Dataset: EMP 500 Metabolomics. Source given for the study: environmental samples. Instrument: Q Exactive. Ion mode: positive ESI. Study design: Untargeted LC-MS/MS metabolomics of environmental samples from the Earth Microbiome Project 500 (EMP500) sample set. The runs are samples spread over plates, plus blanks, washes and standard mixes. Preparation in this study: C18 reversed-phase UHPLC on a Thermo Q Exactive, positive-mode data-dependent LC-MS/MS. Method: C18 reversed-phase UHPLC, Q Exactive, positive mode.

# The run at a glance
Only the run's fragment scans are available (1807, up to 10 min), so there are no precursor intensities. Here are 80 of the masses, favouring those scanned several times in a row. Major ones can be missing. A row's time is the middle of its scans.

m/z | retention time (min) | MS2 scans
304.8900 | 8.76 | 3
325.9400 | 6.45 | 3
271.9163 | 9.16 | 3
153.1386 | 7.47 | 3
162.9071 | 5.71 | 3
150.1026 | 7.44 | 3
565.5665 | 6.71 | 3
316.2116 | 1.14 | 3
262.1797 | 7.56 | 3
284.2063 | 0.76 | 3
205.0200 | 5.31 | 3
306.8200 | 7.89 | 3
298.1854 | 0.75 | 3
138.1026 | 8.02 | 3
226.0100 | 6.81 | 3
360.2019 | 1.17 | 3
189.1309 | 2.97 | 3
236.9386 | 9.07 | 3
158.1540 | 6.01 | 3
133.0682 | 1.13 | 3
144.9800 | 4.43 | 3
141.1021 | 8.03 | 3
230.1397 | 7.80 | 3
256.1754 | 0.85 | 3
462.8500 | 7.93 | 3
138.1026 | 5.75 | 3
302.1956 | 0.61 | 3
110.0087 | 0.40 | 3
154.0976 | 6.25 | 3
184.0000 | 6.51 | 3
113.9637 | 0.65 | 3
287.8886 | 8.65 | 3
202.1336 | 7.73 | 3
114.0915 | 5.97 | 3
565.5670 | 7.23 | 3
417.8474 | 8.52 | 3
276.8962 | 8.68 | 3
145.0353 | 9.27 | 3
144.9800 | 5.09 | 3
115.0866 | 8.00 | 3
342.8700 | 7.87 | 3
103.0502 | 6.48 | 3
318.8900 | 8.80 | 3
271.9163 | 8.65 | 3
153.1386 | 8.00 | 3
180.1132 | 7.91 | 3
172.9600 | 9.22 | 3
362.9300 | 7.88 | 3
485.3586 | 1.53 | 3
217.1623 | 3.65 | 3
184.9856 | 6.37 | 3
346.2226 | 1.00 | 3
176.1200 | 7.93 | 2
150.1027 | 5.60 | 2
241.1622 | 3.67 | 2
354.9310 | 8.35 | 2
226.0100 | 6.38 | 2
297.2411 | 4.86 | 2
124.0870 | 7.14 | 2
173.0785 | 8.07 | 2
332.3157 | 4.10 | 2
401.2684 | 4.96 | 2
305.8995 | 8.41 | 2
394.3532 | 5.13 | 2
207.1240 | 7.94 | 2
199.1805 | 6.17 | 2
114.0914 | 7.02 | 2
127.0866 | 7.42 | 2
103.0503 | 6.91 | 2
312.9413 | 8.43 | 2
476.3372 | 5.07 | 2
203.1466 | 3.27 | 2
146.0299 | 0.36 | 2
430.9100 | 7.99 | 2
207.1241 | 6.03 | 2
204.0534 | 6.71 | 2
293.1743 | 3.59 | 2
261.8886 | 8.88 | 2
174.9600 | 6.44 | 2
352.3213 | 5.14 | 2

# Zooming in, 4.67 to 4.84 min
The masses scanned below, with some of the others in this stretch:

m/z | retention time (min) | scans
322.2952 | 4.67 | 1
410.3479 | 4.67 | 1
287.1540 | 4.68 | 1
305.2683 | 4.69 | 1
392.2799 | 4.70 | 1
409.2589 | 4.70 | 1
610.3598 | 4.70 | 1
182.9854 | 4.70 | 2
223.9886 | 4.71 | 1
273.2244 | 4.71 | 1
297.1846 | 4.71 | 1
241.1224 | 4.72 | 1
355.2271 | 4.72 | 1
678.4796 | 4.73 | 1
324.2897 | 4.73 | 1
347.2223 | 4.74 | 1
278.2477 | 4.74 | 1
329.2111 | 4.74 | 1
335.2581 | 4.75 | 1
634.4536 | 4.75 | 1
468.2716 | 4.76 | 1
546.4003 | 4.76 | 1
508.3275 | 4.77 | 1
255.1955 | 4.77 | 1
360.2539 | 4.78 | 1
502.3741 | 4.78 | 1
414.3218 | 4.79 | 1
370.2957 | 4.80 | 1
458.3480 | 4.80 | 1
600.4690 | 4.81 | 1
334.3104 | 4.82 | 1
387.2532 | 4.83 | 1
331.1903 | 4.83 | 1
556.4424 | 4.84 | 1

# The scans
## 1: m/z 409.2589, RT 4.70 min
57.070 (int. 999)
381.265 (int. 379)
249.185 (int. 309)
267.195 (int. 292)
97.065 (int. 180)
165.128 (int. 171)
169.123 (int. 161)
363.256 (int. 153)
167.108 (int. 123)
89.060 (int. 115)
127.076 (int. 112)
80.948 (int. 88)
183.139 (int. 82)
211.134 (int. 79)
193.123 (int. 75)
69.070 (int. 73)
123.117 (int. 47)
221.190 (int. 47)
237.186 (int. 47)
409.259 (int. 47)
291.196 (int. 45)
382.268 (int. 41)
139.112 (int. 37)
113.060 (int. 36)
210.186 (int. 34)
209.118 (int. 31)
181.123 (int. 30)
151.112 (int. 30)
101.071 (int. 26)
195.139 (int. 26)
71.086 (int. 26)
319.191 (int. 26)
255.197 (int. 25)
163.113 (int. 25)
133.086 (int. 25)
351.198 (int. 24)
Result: The ion is C23H37O6+.
Peak assignments:
- 57.070 C4H9+
- 69.070 C5H9+
- 97.065 C6H9O+
- 123.117 C9H15+
- 127.076 C7H11O2+
- 165.128 C11H17O+
- 167.108 C10H15O2+
- 169.123 C10H17O2+
- 183.139 C11H19O2+
- 193.123 C12H17O2+
- 211.134 C12H19O3+
- 221.190 C15H25O+
- 237.186 C15H25O2+
- 249.185 C16H25O2+
- 267.195 C16H27O3+
- 291.196 C18H27O3+
- 381.265 C22H37O5+ (loss of CO)
- 409.259 C23H37O6+ precursor

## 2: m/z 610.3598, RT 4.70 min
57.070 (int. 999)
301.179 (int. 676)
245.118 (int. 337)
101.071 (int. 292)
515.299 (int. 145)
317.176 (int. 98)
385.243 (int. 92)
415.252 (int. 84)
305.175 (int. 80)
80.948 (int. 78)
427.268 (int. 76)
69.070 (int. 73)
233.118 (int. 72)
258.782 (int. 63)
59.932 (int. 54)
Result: Ion C32H52NO10+, likely [M+NH4]+ of C32H48O10; structure open.
Peak assignments:
- 57.070 C4H9+
- 69.070 C5H9+
- 233.118 C14H17O3+
- 245.118 C15H17O3+
- 301.179 C19H25O3+
- 305.175 C18H25O4+
- 317.176 C19H25O4+
- 385.243 C17H37O9+
- 427.268 C23H39O7+
- 515.299 C30H43O7+

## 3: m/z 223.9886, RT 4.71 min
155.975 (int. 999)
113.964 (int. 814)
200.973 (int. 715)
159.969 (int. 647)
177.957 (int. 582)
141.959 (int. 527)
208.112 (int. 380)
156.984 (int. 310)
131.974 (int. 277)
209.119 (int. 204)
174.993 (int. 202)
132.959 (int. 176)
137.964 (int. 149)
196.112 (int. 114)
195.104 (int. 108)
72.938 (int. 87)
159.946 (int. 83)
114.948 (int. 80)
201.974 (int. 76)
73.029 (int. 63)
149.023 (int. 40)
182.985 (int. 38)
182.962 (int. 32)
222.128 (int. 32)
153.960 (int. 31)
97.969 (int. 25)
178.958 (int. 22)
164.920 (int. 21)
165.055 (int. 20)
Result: Reads as inorganic or metal-containing ion.

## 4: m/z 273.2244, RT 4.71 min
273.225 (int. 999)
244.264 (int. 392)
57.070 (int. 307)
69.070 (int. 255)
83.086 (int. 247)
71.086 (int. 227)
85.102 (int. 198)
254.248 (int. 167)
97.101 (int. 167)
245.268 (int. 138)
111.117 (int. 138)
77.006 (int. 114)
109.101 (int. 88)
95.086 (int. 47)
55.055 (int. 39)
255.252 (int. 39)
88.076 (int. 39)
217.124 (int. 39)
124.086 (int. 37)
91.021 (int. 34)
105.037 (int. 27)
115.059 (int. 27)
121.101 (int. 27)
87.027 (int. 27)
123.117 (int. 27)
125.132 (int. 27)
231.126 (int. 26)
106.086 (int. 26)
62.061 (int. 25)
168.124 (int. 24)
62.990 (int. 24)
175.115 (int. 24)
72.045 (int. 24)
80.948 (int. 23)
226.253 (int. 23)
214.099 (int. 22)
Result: Small ions: 125.132 C9H17+, 111.117 C8H15+, 106.086 C4H12NO2+, 97.101 C7H13+, 85.102 C6H13+, 83.086 C6H11+, 72.045 C3H6NO+, 71.086 C5H11+, 69.070 C5H9+, 62.061 C2H8NO+, 57.070 C4H9+, 55.055 C4H7+. No confident formula. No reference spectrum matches.

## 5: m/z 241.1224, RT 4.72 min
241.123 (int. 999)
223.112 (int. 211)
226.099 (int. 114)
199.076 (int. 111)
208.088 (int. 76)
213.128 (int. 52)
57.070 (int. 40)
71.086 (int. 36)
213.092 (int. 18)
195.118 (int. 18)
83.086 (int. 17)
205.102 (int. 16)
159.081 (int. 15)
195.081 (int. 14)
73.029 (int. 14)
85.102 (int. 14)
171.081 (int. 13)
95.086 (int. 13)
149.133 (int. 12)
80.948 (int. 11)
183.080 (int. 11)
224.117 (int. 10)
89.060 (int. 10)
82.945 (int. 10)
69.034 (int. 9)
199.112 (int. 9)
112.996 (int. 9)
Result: The ion is C16H17O2+.
Peak assignments:
- 57.070 C4H9+
- 69.034 C4H5O+
- 71.086 C5H11+
- 73.029 C3H5O2+
- 83.086 C6H11+
- 95.086 C7H11+
- 159.081 C11H11O+ (loss of C5H6O)
- 171.081 C12H11O+ (loss of C4H6O)
- 183.080 C13H11O+ (loss of C3H6O)
- 195.081 C14H11O+ (loss of C2H6O)
- 195.118 C15H15+ (loss of CH2O2)
- 199.076 C13H11O2+ (loss of C3H6)
- 199.112 C14H15O+ (loss of C2H2O)
- 205.102 C16H13+ (loss of 2 H2O)
- 208.088 C15H12O+•
- 213.092 C14H13O2+ (loss of C2H4)
- 213.128 C15H17O+ (loss of CO)
- 223.112 C16H15O+ (loss of H2O)
- 226.099 C15H14O2+•
- 241.123 C16H17O2+ precursor

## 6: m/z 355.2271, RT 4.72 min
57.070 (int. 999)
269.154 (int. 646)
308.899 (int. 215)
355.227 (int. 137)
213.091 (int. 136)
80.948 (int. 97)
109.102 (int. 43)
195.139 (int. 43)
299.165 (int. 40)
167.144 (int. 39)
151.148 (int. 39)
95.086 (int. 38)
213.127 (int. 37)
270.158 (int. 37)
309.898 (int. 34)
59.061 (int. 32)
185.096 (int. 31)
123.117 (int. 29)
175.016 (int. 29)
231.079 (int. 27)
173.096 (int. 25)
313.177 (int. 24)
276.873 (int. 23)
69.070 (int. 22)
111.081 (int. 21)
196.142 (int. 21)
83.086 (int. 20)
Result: Ion C23H31O3+, likely [M+H]+ of C23H30O3; structure open.
Peak assignments:
- 57.070 C4H9+
- 109.102 C8H13+
- 195.139 C12H19O2+
- 213.091 C14H13O2+
- 269.154 C18H21O2+ (loss of C5H10O)
- 299.165 C19H23O3+ (loss of C4H8)
- 355.227 C23H31O3+ precursor

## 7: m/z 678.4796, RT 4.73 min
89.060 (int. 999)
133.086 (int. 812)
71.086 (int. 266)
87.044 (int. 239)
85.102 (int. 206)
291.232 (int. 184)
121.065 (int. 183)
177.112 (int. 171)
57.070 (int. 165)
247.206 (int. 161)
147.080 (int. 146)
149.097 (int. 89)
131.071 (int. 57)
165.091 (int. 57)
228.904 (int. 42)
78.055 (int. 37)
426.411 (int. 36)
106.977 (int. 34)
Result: Ion C35H68NO11+, likely [M+NH4]+ of C35H64O11; structure open. Likely class: Phenol ethers.
Chance of each structure for C35H64O11 [M+NH4]+:
- 0.29 CCCCCCCCCc1ccc(OCCOCCOCCOCCOCCOCCOCCOCCOCCOCCO)cc1
- 0.14 CCCCCCC(C)(C)c1ccc(OCCOCCOCCOCCOCCOCCOCCOCCOCCOCCO)cc1
- 0.06 CC(C)C(C)CC(C)(C)c1ccc(OCCOCCOCCOCCOCCOCCOCCOCCOCCOCCO)cc1
- 0.03 CC(C)CCCCCCc1ccc(OCCOCCOCCOCCOCCOCCOCCOCCOCCOCCO)cc1
- 0.48 not listed
Peak assignments:
- 57.070 C4H9+
- 71.086 C5H11+
- 85.102 C6H13+
- 87.044 C4H7O2+
- 89.060 C4H9O2+
- 121.065 C8H9O+
- 131.071 C6H11O3+
- 133.086 C6H13O3+
- 147.080 C10H11O+
- 149.097 C10H13O+
- 165.091 C10H13O2+
- 177.112 C8H17O4+
- 247.206 C17H27O+
- 291.232 C19H31O2+

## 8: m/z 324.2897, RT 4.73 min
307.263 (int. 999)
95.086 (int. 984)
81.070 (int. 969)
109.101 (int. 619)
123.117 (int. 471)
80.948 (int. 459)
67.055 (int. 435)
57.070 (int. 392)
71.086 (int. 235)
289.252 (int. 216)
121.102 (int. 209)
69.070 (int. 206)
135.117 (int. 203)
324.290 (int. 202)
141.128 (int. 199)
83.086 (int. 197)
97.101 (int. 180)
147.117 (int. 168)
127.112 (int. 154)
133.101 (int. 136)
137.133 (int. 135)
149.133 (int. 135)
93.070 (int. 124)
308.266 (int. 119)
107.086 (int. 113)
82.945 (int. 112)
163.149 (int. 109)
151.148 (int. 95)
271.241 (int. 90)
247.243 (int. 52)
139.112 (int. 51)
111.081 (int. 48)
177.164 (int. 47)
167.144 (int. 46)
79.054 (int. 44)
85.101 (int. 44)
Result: The ion is C20H38NO2+.
Peak assignments:
- 57.070 C4H9+
- 67.055 C5H7+
- 69.070 C5H9+
- 71.086 C5H11+
- 79.054 C6H7+
- 81.070 C6H9+
- 83.086 C6H11+
- 85.101 C6H13+
- 93.070 C7H9+
- 95.086 C7H11+
- 97.101 C7H13+
- 107.086 C8H11+
- 109.101 C8H13+
- 111.081 C7H11O+
- 121.102 C9H13+
- 123.117 C9H15+
- 127.112 C8H15O+
- 133.101 C10H13+
- 135.117 C10H15+
- 137.133 C10H17+
- 139.112 C9H15O+
- 141.128 C9H17O+
- 147.117 C11H15+
- 149.133 C11H17+
- 151.148 C11H19+
- 163.149 C12H19+
- 167.144 C11H19O+
- 177.164 C13H21+
- 247.243 C18H31+ (loss of C2H7NO2)
- 271.241 C20H31+ (loss of 2 H2O + NH3)
- 289.252 C20H33O+ (loss of H2O + NH3)
- 307.263 C20H35O2+ (loss of NH3)
- 324.290 C20H38NO2+ precursor

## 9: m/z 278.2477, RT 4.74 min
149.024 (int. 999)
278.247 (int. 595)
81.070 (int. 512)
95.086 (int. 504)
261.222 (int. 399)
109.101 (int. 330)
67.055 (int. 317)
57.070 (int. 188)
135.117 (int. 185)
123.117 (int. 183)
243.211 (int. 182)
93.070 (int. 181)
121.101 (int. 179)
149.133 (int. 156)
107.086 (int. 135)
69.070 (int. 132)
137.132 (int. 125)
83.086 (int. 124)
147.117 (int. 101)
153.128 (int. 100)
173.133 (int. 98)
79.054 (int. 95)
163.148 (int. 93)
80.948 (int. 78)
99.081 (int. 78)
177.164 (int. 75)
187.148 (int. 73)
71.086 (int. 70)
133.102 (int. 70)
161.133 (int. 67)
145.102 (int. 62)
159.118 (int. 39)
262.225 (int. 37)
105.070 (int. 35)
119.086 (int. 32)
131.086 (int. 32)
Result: Best ion formula, uncertain: C18H32NO+.
Peak assignments:
- 57.070 C4H9+
- 67.055 C5H7+
- 69.070 C5H9+
- 71.086 C5H11+
- 79.054 C6H7+
- 81.070 C6H9+
- 83.086 C6H11+
- 93.070 C7H9+
- 95.086 C7H11+
- 99.081 C6H11O+
- 107.086 C8H11+
- 109.101 C8H13+
- 121.101 C9H13+
- 123.117 C9H15+
- 133.102 C10H13+
- 135.117 C10H15+
- 137.132 C10H17+
- 145.102 C11H13+
- 147.117 C11H15+
- 149.133 C11H17+
- 153.128 C10H17O+
- 161.133 C12H17+
- 163.148 C12H19+
- 177.164 C13H21+
- 243.211 C18H27+ (loss of H2O + NH3)
- 261.222 C18H29O+ (loss of NH3)
- 278.247 C18H32NO+ precursor

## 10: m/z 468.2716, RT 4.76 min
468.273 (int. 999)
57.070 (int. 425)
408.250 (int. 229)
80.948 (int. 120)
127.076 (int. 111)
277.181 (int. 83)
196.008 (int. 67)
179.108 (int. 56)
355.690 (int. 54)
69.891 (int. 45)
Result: A weak lead: PE 16:0, C21H42NO8P, [M+H]+.
Peak assignments:
- 57.070 C4H9+
- 127.076 C7H11O2+
- 408.250 C19H39NO6P+ (loss of C2H4O2)
- 468.273 C21H43NO8P+ precursor

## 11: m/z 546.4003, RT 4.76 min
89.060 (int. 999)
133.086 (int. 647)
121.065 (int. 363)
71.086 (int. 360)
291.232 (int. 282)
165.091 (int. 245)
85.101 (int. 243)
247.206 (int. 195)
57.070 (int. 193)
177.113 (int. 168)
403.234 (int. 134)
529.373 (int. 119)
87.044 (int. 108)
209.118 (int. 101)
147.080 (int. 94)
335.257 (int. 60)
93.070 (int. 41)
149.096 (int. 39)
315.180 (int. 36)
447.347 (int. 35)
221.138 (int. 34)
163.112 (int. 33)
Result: [M+NH4]+ of C29H52O8; a weak lead is CCCCCCCCCc1ccc(OCCOCCOCCOCCOCCOCCOCCO)cc1 or something close to it. Likely class: Benzene and substituted derivatives.
Chance of each structure for C29H52O8 [M+NH4]+:
- 0.22 CCCCCCCCCc1ccc(OCCOCCOCCOCCOCCOCCOCCO)cc1
- 0.18 CCCCCCC(C)(C)c1ccc(OCCOCCOCCOCCOCCOCCOCCO)cc1
- 0.60 not listed
Peak assignments:
- 57.070 C4H9+
- 71.086 C5H11+
- 85.101 C6H13+
- 87.044 C4H7O2+
- 93.070 C7H9+
- 121.065 C8H9O+
- 147.080 C10H11O+
- 165.091 C10H13O2+
- 209.118 C12H17O3+
- 247.206 C17H27O+
- 291.232 C19H31O2+
- 403.234 C20H35O8+
- 529.373 C29H53O8+ (loss of NH3)

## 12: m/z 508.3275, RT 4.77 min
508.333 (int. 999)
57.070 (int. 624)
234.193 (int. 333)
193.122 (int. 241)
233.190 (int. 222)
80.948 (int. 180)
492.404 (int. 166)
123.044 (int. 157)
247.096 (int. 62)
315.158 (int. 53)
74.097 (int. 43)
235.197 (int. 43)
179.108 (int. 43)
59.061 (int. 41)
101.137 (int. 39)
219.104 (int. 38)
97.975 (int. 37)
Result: Small ions: 74.097 C4H12N+, 59.061 C2H7N2+, 57.070 C4H9+. No confident formula. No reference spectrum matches.

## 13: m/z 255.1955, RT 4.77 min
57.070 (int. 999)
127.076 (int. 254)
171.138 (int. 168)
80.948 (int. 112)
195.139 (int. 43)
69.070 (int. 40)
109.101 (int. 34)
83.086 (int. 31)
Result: The ion is C15H27O3+.
Peak assignments:
- 57.070 C4H9+
- 127.076 C7H11O2+
- 171.138 C10H19O2+ (loss of C5H8O)
- 195.139 C12H19O2+ (loss of C3H8O)

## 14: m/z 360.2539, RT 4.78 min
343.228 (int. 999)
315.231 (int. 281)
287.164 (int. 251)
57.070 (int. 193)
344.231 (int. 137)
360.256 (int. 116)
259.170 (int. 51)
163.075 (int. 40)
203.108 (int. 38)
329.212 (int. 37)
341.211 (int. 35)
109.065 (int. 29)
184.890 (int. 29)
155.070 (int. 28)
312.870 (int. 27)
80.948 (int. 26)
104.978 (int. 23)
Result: The ion is C22H34NO3+.
Peak assignments:
- 57.070 C4H9+
- 163.075 C10H11O2+
- 259.170 C17H23O2+
- 287.164 C18H23O3+ (loss of C4H11N)
- 315.231 C21H31O2+ (loss of CH3NO)
- 343.228 C22H31O3+ (loss of NH3)
- 360.256 C22H34NO3+ precursor

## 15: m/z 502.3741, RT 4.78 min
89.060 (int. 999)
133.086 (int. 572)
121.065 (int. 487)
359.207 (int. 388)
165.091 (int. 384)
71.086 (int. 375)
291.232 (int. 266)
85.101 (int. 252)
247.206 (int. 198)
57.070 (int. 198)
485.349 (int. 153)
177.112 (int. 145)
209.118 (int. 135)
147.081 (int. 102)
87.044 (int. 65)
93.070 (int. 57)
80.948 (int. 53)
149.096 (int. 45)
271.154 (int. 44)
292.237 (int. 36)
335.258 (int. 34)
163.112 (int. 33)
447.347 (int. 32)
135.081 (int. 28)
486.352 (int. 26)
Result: Ion C27H52NO7+, likely [M+NH4]+ of C27H48O7; structure open. Likely class: Benzene and substituted derivatives.
Chance of each structure for C27H48O7 [M+NH4]+:
- 0.21 CCCCCCC(C)(C)c1ccc(OCCOCCOCCOCCOCCOCCO)cc1
- 0.14 CCCCCCCCCc1ccc(OCCOCCOCCOCCOCCOCCO)cc1
- 0.65 not listed
Peak assignments:
- 57.070 C4H9+
- 71.086 C5H11+
- 85.101 C6H13+
- 87.044 C4H7O2+
- 93.070 C7H9+
- 121.065 C8H9O+
- 147.081 C10H11O+
- 149.096 C10H13O+
- 165.091 C10H13O2+
- 209.118 C12H17O3+
- 247.206 C17H27O+
- 271.154 C14H23O5+
- 359.207 C18H31O7+
- 485.349 C27H49O7+ (loss of NH3)

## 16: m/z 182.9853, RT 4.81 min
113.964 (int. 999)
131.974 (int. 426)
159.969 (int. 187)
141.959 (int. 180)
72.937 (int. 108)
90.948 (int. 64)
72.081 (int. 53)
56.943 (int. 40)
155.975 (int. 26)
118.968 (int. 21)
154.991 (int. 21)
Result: Reads as inorganic or metal-containing ion.

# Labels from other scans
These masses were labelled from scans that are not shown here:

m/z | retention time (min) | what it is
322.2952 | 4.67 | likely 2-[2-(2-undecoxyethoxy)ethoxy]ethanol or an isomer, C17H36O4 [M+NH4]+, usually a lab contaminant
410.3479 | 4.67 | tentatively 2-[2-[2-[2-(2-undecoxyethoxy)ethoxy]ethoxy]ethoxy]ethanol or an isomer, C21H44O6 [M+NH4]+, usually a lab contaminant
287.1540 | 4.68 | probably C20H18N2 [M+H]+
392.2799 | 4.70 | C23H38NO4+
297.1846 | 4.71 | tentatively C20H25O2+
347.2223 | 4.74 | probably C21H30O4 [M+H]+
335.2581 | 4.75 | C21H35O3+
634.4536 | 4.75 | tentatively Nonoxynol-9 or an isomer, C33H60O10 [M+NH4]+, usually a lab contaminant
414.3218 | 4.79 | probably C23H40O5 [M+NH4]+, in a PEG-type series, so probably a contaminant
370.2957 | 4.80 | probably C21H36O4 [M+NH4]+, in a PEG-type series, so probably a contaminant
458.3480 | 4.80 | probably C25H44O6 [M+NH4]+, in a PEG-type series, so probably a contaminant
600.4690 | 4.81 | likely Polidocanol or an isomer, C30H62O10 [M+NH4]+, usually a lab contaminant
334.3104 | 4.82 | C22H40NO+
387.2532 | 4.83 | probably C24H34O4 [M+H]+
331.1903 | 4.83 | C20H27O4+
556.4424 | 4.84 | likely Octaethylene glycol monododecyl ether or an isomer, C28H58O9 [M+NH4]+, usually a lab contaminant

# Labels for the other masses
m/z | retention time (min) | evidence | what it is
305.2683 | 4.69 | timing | probably [M+H]+ of the molecule that gives 322.2952 (likely 2-[2-(2-undecoxyethoxy)ethoxy]ethanol or an isomer), usually a lab contaminant
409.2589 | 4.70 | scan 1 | C23H37O6+
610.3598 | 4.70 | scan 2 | probably C32H48O10 [M+NH4]+
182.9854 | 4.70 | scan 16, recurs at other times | probably an inorganic or metal-containing ion (perhaps background, or a peak's tail)
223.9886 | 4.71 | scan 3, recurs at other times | probably an inorganic or metal-containing ion (perhaps background, or a peak's tail)
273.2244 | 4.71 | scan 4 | not assigned
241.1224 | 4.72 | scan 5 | C16H17O2+
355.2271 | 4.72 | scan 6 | probably C23H30O3 [M+H]+
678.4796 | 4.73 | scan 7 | probably C35H64O11 [M+NH4]+
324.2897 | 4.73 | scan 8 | C20H38NO2+
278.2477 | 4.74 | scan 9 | tentatively C18H32NO+
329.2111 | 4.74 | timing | probably [M+H-H2O]+ of the molecule that gives 347.2223 (C21H30O4)
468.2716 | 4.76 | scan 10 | tentatively PE 16:0, C21H42NO8P [M+H]+
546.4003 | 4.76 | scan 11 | tentatively CCCCCCCCCc1ccc(OCCOCCOCCOCCOCCOCCOCCO)cc1 or an isomer, C29H52O8 [M+NH4]+, usually a lab contaminant
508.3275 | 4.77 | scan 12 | not assigned
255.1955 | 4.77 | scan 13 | C15H27O3+
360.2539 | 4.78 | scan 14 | C22H34NO3+
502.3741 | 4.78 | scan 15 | probably C27H48O7 [M+NH4]+, in a PEG-type series, so probably a contaminant

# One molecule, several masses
- At 4.67 min, 2 masses probably come from one molecule, likely 2-[2-(2-undecoxyethoxy)ethoxy]ethanol or an isomer (C17H36O4), usually a lab contaminant: 322.2952 [M+NH4]+ and 305.2683 [M+H]+.
- At 4.74 min, 2 masses probably come from one molecule, C21H30O4: 347.2223 [M+H]+ and 329.2111 [M+H-H2O]+.